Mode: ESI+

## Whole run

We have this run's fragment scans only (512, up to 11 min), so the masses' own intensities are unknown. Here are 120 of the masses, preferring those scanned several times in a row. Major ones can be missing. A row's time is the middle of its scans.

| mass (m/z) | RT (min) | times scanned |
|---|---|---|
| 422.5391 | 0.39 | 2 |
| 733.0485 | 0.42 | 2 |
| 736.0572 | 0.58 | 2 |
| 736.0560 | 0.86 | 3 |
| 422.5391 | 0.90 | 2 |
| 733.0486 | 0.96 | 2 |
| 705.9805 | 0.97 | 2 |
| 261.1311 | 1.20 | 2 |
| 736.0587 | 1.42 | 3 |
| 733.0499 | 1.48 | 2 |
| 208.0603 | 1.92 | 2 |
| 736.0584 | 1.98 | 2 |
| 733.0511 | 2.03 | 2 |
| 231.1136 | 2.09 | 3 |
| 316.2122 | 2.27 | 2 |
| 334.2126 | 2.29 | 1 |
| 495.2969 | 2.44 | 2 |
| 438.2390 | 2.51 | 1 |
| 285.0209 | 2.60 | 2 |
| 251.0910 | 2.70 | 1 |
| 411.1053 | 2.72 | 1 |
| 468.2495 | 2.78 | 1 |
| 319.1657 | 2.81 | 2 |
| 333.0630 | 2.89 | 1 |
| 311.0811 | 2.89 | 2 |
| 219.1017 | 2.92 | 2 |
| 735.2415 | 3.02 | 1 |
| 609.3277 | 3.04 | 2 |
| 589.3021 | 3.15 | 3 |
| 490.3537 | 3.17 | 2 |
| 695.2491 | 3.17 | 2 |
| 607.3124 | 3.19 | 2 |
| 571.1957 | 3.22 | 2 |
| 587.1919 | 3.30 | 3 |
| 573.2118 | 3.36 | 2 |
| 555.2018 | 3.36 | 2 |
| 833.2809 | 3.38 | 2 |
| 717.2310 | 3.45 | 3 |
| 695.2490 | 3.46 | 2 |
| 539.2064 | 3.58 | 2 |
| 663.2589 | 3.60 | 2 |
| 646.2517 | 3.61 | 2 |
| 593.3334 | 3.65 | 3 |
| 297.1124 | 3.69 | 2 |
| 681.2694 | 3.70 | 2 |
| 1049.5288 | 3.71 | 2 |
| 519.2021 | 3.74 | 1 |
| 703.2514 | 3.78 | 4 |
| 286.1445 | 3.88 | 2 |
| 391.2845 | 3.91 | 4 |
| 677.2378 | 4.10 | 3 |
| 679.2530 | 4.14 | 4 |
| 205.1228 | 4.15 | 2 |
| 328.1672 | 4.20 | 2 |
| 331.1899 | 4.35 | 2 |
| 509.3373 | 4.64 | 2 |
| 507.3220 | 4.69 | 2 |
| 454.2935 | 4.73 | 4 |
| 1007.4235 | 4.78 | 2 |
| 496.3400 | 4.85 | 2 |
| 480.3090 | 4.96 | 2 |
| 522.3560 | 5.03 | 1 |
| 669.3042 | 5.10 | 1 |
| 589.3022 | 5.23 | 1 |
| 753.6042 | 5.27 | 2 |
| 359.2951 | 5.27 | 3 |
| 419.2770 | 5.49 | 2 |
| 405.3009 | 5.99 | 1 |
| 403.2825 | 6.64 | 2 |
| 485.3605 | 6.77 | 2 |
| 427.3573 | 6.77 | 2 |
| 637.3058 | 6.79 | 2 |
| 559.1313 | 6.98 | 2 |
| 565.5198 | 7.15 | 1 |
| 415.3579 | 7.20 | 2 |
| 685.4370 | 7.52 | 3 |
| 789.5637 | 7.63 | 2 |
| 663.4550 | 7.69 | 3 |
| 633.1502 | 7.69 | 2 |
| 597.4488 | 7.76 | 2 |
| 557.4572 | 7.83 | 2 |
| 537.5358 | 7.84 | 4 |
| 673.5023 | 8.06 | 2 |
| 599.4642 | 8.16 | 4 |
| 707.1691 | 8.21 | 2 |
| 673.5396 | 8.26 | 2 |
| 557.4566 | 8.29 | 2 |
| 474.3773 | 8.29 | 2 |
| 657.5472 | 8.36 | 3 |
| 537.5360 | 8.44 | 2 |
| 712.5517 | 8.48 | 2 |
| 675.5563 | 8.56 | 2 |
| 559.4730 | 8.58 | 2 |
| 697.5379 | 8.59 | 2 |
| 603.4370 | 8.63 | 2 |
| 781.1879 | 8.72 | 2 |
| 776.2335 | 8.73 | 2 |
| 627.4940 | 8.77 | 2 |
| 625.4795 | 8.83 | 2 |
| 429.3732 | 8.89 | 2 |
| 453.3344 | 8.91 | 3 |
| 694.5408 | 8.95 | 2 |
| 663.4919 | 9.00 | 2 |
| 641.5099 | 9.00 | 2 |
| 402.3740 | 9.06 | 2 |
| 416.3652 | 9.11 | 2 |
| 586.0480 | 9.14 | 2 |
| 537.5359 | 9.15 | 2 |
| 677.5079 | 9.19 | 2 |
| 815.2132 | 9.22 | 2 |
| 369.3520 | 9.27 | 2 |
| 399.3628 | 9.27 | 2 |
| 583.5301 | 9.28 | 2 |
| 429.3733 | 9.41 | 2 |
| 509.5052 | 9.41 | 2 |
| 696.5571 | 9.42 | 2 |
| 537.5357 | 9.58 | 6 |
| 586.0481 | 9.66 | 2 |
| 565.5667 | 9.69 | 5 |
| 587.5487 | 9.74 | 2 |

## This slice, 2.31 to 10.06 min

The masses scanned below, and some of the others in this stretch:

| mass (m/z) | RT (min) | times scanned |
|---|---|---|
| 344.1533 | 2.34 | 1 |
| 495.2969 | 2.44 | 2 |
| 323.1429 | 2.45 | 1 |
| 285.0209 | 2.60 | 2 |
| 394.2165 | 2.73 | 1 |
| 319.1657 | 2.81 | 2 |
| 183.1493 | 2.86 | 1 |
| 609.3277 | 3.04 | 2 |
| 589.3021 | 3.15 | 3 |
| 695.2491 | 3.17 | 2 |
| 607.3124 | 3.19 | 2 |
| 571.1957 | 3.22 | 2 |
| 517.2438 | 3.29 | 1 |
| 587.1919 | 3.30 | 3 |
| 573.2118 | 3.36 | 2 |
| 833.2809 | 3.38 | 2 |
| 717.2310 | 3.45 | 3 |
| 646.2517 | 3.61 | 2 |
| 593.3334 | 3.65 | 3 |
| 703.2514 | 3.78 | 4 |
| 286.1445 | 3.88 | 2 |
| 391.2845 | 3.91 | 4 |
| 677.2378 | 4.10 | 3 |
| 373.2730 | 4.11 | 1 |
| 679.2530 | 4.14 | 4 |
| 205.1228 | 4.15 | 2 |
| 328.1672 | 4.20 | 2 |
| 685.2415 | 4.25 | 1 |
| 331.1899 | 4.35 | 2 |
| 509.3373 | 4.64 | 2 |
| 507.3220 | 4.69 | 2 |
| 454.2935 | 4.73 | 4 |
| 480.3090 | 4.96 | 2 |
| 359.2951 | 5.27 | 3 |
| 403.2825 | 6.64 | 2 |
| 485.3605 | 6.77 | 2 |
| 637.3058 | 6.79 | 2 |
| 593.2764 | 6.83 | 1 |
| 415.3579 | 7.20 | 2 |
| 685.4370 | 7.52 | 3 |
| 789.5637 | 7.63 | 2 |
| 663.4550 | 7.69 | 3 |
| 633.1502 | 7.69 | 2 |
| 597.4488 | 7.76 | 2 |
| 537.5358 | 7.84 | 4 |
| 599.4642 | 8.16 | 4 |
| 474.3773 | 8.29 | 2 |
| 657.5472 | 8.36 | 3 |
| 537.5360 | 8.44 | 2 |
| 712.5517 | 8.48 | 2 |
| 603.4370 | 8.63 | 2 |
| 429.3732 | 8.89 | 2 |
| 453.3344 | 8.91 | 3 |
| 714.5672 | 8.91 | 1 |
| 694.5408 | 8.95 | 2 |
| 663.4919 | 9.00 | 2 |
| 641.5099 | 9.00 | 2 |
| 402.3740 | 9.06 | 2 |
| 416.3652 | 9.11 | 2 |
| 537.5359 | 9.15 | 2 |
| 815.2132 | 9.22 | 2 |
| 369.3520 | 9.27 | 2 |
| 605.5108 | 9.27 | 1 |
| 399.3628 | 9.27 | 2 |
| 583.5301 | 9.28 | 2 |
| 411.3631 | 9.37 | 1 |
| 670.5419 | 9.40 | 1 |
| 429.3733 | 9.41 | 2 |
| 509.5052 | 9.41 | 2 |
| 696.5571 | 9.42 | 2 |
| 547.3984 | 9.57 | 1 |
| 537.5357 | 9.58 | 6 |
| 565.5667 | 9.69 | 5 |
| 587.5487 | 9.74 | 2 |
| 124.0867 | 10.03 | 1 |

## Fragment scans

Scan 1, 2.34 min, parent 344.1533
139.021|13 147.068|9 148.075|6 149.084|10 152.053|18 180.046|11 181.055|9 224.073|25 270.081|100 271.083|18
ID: Best ion formula, uncertain: C16H26NO5S+. Confidence 0.65.

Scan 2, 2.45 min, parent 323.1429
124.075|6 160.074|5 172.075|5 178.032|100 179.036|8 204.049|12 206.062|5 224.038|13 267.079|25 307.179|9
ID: Losses from the precursor: C4H8 to 267.079. C16H23N2O3S+; most likely C16H22N2O3S as [M+H]+. No structure assigned. Confidence 0.76.

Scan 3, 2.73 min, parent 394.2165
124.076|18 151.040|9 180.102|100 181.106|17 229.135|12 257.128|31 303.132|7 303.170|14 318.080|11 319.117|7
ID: By mass alone: 124.076 C7H10NO+. Formula candidates: C20H32N3O3S+, score 0.19.

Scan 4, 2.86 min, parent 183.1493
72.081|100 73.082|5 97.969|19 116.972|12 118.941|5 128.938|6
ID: Best ion formula, uncertain: C10H19N2O+. Confidence 0.84.

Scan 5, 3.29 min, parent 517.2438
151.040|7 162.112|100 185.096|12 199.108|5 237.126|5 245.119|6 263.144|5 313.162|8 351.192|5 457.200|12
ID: Ion formula C28H37O9+; adduct and structure open. This scan alone may not settle the call. Some main peaks are unassigned, so the spectrum may be mixed.

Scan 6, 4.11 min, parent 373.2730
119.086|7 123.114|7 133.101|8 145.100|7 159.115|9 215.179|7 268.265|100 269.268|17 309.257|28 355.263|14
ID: Losses from the precursor: H2O to 355.263, CH2O2 + H2O to 309.257. Best ion formula, uncertain: C24H37O3+. Some main peaks are unassigned, so the spectrum may be mixed.

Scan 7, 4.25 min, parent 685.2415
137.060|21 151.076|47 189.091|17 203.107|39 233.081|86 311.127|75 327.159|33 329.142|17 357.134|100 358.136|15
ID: By mass alone: 137.060 C8H9O2+. Formula candidates: C25H41N4O18+, score 0.26.

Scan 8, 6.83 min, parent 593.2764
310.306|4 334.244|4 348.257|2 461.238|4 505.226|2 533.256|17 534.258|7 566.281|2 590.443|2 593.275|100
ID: Losses from the precursor: C2H4O2 to 533.256. Best ion formula, uncertain: C35H37N4O5+.

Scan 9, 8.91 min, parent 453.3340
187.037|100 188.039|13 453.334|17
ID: Best ion formula, uncertain: C28H46NaO3+. Confidence 0.58.
Possible structures for C28H46O3 [M+Na]+ (probability): 11% Cc1c(O)cc2c(c1C=O)OC(C)(CCCC(C)CCCC(C)CCCC(C)C)CC2; 10% Cc1cc(O)c(C=O)c2c1OC(C)(CCCC(C)CCCC(C)CCCC(C)C)CC2; 6% CC(=O)c1c(O)ccc2c1OC(C)(CCCC(C)CCCC(C)CCCC(C)C)CC2; 4% CC(=O)c1cc2c(cc1O)OC(C)(CCCC(C)CCCC(C)CCCC(C)C)CC2; 69% something else

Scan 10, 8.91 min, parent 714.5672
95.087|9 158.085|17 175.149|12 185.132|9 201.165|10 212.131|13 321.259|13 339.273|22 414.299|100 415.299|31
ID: Best ion formula, uncertain: C44H76NO6+. This scan alone may not settle the call. Confidence 0.87.

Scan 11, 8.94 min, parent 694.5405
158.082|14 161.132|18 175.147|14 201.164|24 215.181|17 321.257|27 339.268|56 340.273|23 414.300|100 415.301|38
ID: [M+H-H2O]+ of C44H73NO6; a weak lead is CCCCCC=CCC=CCCCCCCCC(=O)OC1CCC2(C)C(CCC3C2CC(O)C2(C)C(C(C)CCC(=O)NCC(=O)O)CCC32)C1 or something close to it. Confidence 0.56.

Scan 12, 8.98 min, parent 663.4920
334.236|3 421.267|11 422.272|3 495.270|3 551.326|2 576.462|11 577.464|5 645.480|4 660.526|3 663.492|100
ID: C36H68N2NaO7+; most likely C36H68N2O7 as [M+Na]+. No structure assigned. Confidence 0.92. Class: Carboxylic acids and derivatives. This scan alone may not settle the call.
Possible structures for C36H68N2O7 [M+Na]+ (probability): 28% CC(C)CCCCCCCCCCCC(=O)OC(CCCCCCCCCCC(C)C)CC(=O)NCC(=O)NC(CO)C(=O)O; 13% NAGlySer 15:0/16:0, CCCCCCCCCCCCCCC(=O)OC(CCCCCCCC)CCCCCCC(=O)NCC(=O)NC(CO)C(=O)O; 10% Topostin D (D640), CCCCCCCCCCCCCC(CC(=O)NCC(=O)NC(CO)C(=O)O)OC(=O)CCCCCCCCCCCC(C)C; 49% something else

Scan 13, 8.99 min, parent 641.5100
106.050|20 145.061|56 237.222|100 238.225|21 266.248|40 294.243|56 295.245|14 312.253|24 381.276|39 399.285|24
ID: Comes out with scan 12, and the two masses fit one molecule, C36H68N2O7, as [M+Na]+ there and [M+H]+ here. So this ion is probably C36H69N2O7+.
Possible structures for C36H68N2O7 [M+H]+ (probability): 21% Topostin D (D640), CCCCCCCCCCCCCC(CC(=O)NCC(=O)NC(CO)C(=O)O)OC(=O)CCCCCCCCCCCC(C)C; 20% CC(C)CCCCCCCCCCCC(=O)OC(CCCCCCCCCCC(C)C)CC(=O)NCC(=O)NC(CO)C(=O)O; 13% NAGlySer 15:0/16:0, CCCCCCCCCCCCCCC(=O)OC(CCCCCCCC)CCCCCCC(=O)NCC(=O)NC(CO)C(=O)O; 46% something else

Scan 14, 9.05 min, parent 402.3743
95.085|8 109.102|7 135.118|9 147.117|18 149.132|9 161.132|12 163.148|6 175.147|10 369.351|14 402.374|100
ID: C27H48NO+; most likely C27H47NO as [M+H]+. No structure assigned.

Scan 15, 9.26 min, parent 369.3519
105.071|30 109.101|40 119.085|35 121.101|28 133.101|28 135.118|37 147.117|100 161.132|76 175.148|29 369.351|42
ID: [M+H-H2O]+ of C27H46O; best candidate, uncertain: Cholesterol, CC(C)CCCC(C)C1CCC2C3CC=C4CC(O)CCC4(C)C3CCC12C. Confidence 0.58.
Possible structures for C27H46O [M+H-H2O]+ (probability): 58% Cholesterol, CC(C)CCCC(C)C1CCC2C3CC=C4CC(O)CCC4(C)C3CCC12C; 42% something else

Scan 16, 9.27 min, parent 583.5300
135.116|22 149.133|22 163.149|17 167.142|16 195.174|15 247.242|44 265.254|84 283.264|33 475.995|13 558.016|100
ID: C36H71O5+; most likely C36H70O5 as [M+H]+. No structure assigned. Confidence 0.88.
Possible structures for C36H70O5 [M+H]+ (probability): 16% 12-(12-hydroxyoctadecanoyloxy)octadecanoic acid, CCCCCCC(O)CCCCCCCCCCC(=O)OC(CCCCCC)CCCCCCCCCCC(=O)O; 5% 12-(7-hydroxyoctadecanoyloxy)octadecanoic acid, CCCCCCCCCCCC(O)CCCCCC(=O)OC(CCCCCC)CCCCCCCCCCC(=O)O; 3% 8-hydroxyoctadecanoyl 8-hydroxyoctadecanoate, CCCCCCCCCCC(O)CCCCCCC(=O)OC(=O)CCCCCCC(O)CCCCCCCCCC; 76% something else

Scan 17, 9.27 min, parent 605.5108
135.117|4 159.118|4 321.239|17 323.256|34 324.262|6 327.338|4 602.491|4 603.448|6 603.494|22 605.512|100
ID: Appears at about the same time as scan 16, and together they fit one molecule, C36H70O5, as [M+H]+ there and [M+Na]+ here. So this ion is probably C36H70NaO5+.

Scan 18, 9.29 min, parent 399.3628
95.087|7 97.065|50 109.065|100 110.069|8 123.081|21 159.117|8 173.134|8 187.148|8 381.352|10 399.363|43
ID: Losses from the precursor: H2O to 381.352. [M+H]+ of C28H46O; best candidate, uncertain: campest-4-en-3-one, CC(C)C(C)CCC(C)C1CCC2C3CCC4=CC(=O)CCC4(C)C3CCC12C. Confidence 0.68. Class: Steroids and steroid derivatives.
Possible structures for C28H46O [M+H]+ (probability): 68% campest-4-en-3-one, CC(C)C(C)CCC(C)C1CCC2C3CCC4=CC(=O)CCC4(C)C3CCC12C; 3% CCC(C)CCCC(C)C1CCC2C3CCC4=CC(=O)CCC4(C)C3CCC12C; 29% something else

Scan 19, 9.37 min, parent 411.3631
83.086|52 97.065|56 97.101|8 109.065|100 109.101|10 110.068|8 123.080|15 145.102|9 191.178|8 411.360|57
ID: By mass alone: 123.080 C8H11O+, 109.101 C8H13+, 109.065 C7H9O+, 97.065 C6H9O+, 83.086 C6H11+. Formula candidates: C29H47O+, score 0.70.

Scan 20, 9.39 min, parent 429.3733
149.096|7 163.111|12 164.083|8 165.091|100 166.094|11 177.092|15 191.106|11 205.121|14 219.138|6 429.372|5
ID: C29H49O2+; most likely C29H48O2 as [M+H]+. No structure assigned. Confidence 0.74.

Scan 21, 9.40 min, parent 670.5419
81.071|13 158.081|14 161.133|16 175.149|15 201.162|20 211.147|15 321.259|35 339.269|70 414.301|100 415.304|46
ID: [M+H-H2O]+ of C42H73NO6; a weak lead is CCCCCCCCCCCCCCCC(=O)OC1CCC2(C)C(CCC3C2CC(O)C2(C)C(C(C)CCC(=O)NCC(=O)O)CCC32)C1 or something close to it. Confidence 0.52.

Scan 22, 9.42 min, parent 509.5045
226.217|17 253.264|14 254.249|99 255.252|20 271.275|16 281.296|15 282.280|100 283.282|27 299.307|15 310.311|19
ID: [M+H]+ of C32H64N2O2; a weak lead is N-[2-(tetradecanoylamino)ethyl]hexadecanamide, CCCCCCCCCCCCCCCC(=O)NCCNC(=O)CCCCCCCCCCCCC or something close to it. Confidence 0.50. Class: Fatty Acyls.

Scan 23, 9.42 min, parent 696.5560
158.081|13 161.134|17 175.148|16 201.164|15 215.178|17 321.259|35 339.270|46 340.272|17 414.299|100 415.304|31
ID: Best ion formula, uncertain: C44H74NO5+. Confidence 0.81.

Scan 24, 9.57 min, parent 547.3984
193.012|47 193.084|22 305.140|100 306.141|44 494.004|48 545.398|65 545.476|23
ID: Ion formula C33H55O6+; adduct and structure open. This scan alone may not settle the call.

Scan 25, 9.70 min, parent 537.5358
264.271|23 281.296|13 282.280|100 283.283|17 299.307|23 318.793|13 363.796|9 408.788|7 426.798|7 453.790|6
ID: [M+H]+ of C34H68N2O2; a weak lead is N-[2-(hexadecanoylamino)ethyl]hexadecanamide, CCCCCCCCCCCCCCCC(=O)NCCNC(=O)CCCCCCCCCCCCCCC or something close to it. Confidence 0.63. Class: Fatty Acyls.

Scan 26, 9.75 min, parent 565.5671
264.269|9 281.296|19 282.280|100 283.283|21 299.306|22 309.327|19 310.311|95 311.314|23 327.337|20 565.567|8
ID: Likely N-[2-(hexadecanoylamino)ethyl]octadecanamide, CCCCCCCCCCCCCCCCCC(=O)NCCNC(=O)CCCCCCCCCCCCCCC or a close isomer (C36H72N2O2, [M+H]+). Confidence 0.73. Class: Fatty Acyls.

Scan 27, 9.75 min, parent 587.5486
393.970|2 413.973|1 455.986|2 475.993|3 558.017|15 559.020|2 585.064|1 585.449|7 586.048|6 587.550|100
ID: Appears at about the same time as scan 26, and together they fit one molecule, C36H72N2O2, as [M+H]+ there and [M+Na]+ here. From this scan alone: Best ion formula, uncertain: C38H71N2O2+. This ion alone may not settle the call.

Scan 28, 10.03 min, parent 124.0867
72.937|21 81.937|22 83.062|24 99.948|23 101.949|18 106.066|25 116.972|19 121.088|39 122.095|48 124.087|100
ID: Ion formula C6H10N3+; adduct and structure open. This scan alone may not settle the call. Some main peaks are unassigned, so the spectrum may be mixed.

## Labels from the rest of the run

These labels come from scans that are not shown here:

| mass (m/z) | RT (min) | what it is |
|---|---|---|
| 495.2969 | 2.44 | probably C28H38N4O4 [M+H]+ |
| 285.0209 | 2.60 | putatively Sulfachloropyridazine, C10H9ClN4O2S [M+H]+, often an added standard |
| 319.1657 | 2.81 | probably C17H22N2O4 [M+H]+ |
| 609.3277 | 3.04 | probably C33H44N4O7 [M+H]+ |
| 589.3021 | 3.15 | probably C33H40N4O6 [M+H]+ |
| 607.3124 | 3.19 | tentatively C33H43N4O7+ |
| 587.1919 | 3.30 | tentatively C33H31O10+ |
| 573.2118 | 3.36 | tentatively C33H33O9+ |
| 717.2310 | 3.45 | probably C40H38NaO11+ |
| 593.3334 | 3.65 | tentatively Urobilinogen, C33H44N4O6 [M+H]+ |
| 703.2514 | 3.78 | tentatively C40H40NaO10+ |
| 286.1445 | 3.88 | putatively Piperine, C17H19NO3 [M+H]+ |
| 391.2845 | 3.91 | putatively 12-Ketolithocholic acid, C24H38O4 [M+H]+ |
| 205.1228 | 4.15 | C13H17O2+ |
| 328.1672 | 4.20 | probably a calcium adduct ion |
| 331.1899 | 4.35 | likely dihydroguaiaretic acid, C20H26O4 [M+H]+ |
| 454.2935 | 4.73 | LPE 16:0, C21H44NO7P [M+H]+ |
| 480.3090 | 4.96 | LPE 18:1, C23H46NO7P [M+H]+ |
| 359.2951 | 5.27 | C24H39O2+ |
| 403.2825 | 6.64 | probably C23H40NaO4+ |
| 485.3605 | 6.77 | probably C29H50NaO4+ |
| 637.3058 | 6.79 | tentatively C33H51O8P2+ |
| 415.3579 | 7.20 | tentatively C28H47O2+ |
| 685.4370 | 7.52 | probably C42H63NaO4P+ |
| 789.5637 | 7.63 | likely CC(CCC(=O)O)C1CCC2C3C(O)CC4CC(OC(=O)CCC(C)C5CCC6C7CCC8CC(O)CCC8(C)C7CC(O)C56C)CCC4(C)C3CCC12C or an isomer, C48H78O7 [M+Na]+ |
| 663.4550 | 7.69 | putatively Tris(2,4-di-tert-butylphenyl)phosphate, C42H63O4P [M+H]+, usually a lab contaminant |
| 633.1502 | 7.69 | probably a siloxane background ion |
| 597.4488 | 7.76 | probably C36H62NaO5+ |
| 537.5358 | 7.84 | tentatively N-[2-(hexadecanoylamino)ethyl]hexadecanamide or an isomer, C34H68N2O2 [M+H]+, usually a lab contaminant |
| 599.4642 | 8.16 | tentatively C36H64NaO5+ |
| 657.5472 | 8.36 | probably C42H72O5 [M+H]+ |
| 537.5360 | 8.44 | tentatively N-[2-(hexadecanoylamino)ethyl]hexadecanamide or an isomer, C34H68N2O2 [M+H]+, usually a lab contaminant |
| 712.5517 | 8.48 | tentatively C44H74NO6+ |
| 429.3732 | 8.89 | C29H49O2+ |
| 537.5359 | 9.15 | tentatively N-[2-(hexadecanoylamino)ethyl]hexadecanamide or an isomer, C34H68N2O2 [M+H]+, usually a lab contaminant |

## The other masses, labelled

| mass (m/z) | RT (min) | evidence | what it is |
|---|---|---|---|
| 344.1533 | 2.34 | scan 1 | tentatively C16H26NO5S+ |
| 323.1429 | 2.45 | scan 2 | probably C16H22N2O3S [M+H]+ |
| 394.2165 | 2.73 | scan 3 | unknown |
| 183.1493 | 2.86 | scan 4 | tentatively C10H19N2O+ |
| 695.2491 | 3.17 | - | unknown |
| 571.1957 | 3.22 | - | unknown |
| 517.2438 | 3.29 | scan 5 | probably C28H37O9+ (the spectrum may be mixed) |
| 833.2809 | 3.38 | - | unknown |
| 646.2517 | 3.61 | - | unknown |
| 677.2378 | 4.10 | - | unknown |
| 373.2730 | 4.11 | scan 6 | tentatively C24H37O3+ (the spectrum may be mixed) |
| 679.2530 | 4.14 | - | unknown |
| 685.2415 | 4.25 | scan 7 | unknown |
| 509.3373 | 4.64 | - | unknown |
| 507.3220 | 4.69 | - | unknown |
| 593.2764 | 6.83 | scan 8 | tentatively C35H37N4O5+ |
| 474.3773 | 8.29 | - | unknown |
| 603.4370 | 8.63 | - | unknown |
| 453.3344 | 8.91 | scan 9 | tentatively C28H46NaO3+ |
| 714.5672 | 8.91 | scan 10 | tentatively C44H76NO6+ |
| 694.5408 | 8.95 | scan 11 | tentatively CCCCCC=CCC=CCCCCCCCC(=O)OC1CCC2(C)C(CCC3C2CC(O)C2(C)C(C(C)CCC(=O)NCC(=O)O)CCC32)C1 or an isomer, C44H73NO6 [M+H-H2O]+ |
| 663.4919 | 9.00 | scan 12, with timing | probably [M+Na]+ of the molecule that gives 641.5099 (C36H68N2O7) |
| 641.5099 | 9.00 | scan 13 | probably C36H68N2O7 [M+H]+ |
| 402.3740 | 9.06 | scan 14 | probably C27H47NO [M+H]+ |
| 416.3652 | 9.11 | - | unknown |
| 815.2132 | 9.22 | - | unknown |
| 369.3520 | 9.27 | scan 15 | tentatively Cholesterol, C27H46O [M+H-H2O]+ |
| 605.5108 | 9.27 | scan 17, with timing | probably [M+Na]+ of the molecule that gives 583.5301 (C36H70O5) |
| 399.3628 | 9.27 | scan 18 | tentatively campest-4-en-3-one, C28H46O [M+H]+ |
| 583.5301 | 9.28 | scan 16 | probably C36H70O5 [M+H]+ |
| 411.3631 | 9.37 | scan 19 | unknown |
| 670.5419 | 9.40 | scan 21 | tentatively CCCCCCCCCCCCCCCC(=O)OC1CCC2(C)C(CCC3C2CC(O)C2(C)C(C(C)CCC(=O)NCC(=O)O)CCC32)C1 or an isomer, C42H73NO6 [M+H-H2O]+ |
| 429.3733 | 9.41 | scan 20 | probably C29H48O2 [M+H]+ |
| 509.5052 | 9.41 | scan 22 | tentatively N-[2-(tetradecanoylamino)ethyl]hexadecanamide or an isomer, C32H64N2O2 [M+H]+, usually a lab contaminant |
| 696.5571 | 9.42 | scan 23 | tentatively C44H74NO5+ |
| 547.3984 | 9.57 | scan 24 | probably C33H55O6+ |
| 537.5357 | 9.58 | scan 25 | tentatively N-[2-(hexadecanoylamino)ethyl]hexadecanamide or an isomer, C34H68N2O2 [M+H]+, usually a lab contaminant |
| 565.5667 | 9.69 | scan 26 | likely N-[2-(hexadecanoylamino)ethyl]octadecanamide or an isomer, C36H72N2O2 [M+H]+, usually a lab contaminant |
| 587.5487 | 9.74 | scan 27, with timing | tentatively C38H71N2O2+, though it may just be [M+Na]+ of the molecule that gives 565.5667 (likely N-[2-(hexadecanoylamino)ethyl]octadecanamide or an isomer), usually a lab contaminant |
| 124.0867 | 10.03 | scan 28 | probably C6H10N3+ (the spectrum may be mixed) |

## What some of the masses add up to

- At 9.00 min, 2 masses probably come from one molecule, C36H68N2O7: 641.5099 [M+H]+ and 663.4919 [M+Na]+.
- At 9.28 min, 2 masses probably come from one molecule, C36H70O5: 583.5301 [M+H]+ and 605.5108 [M+Na]+.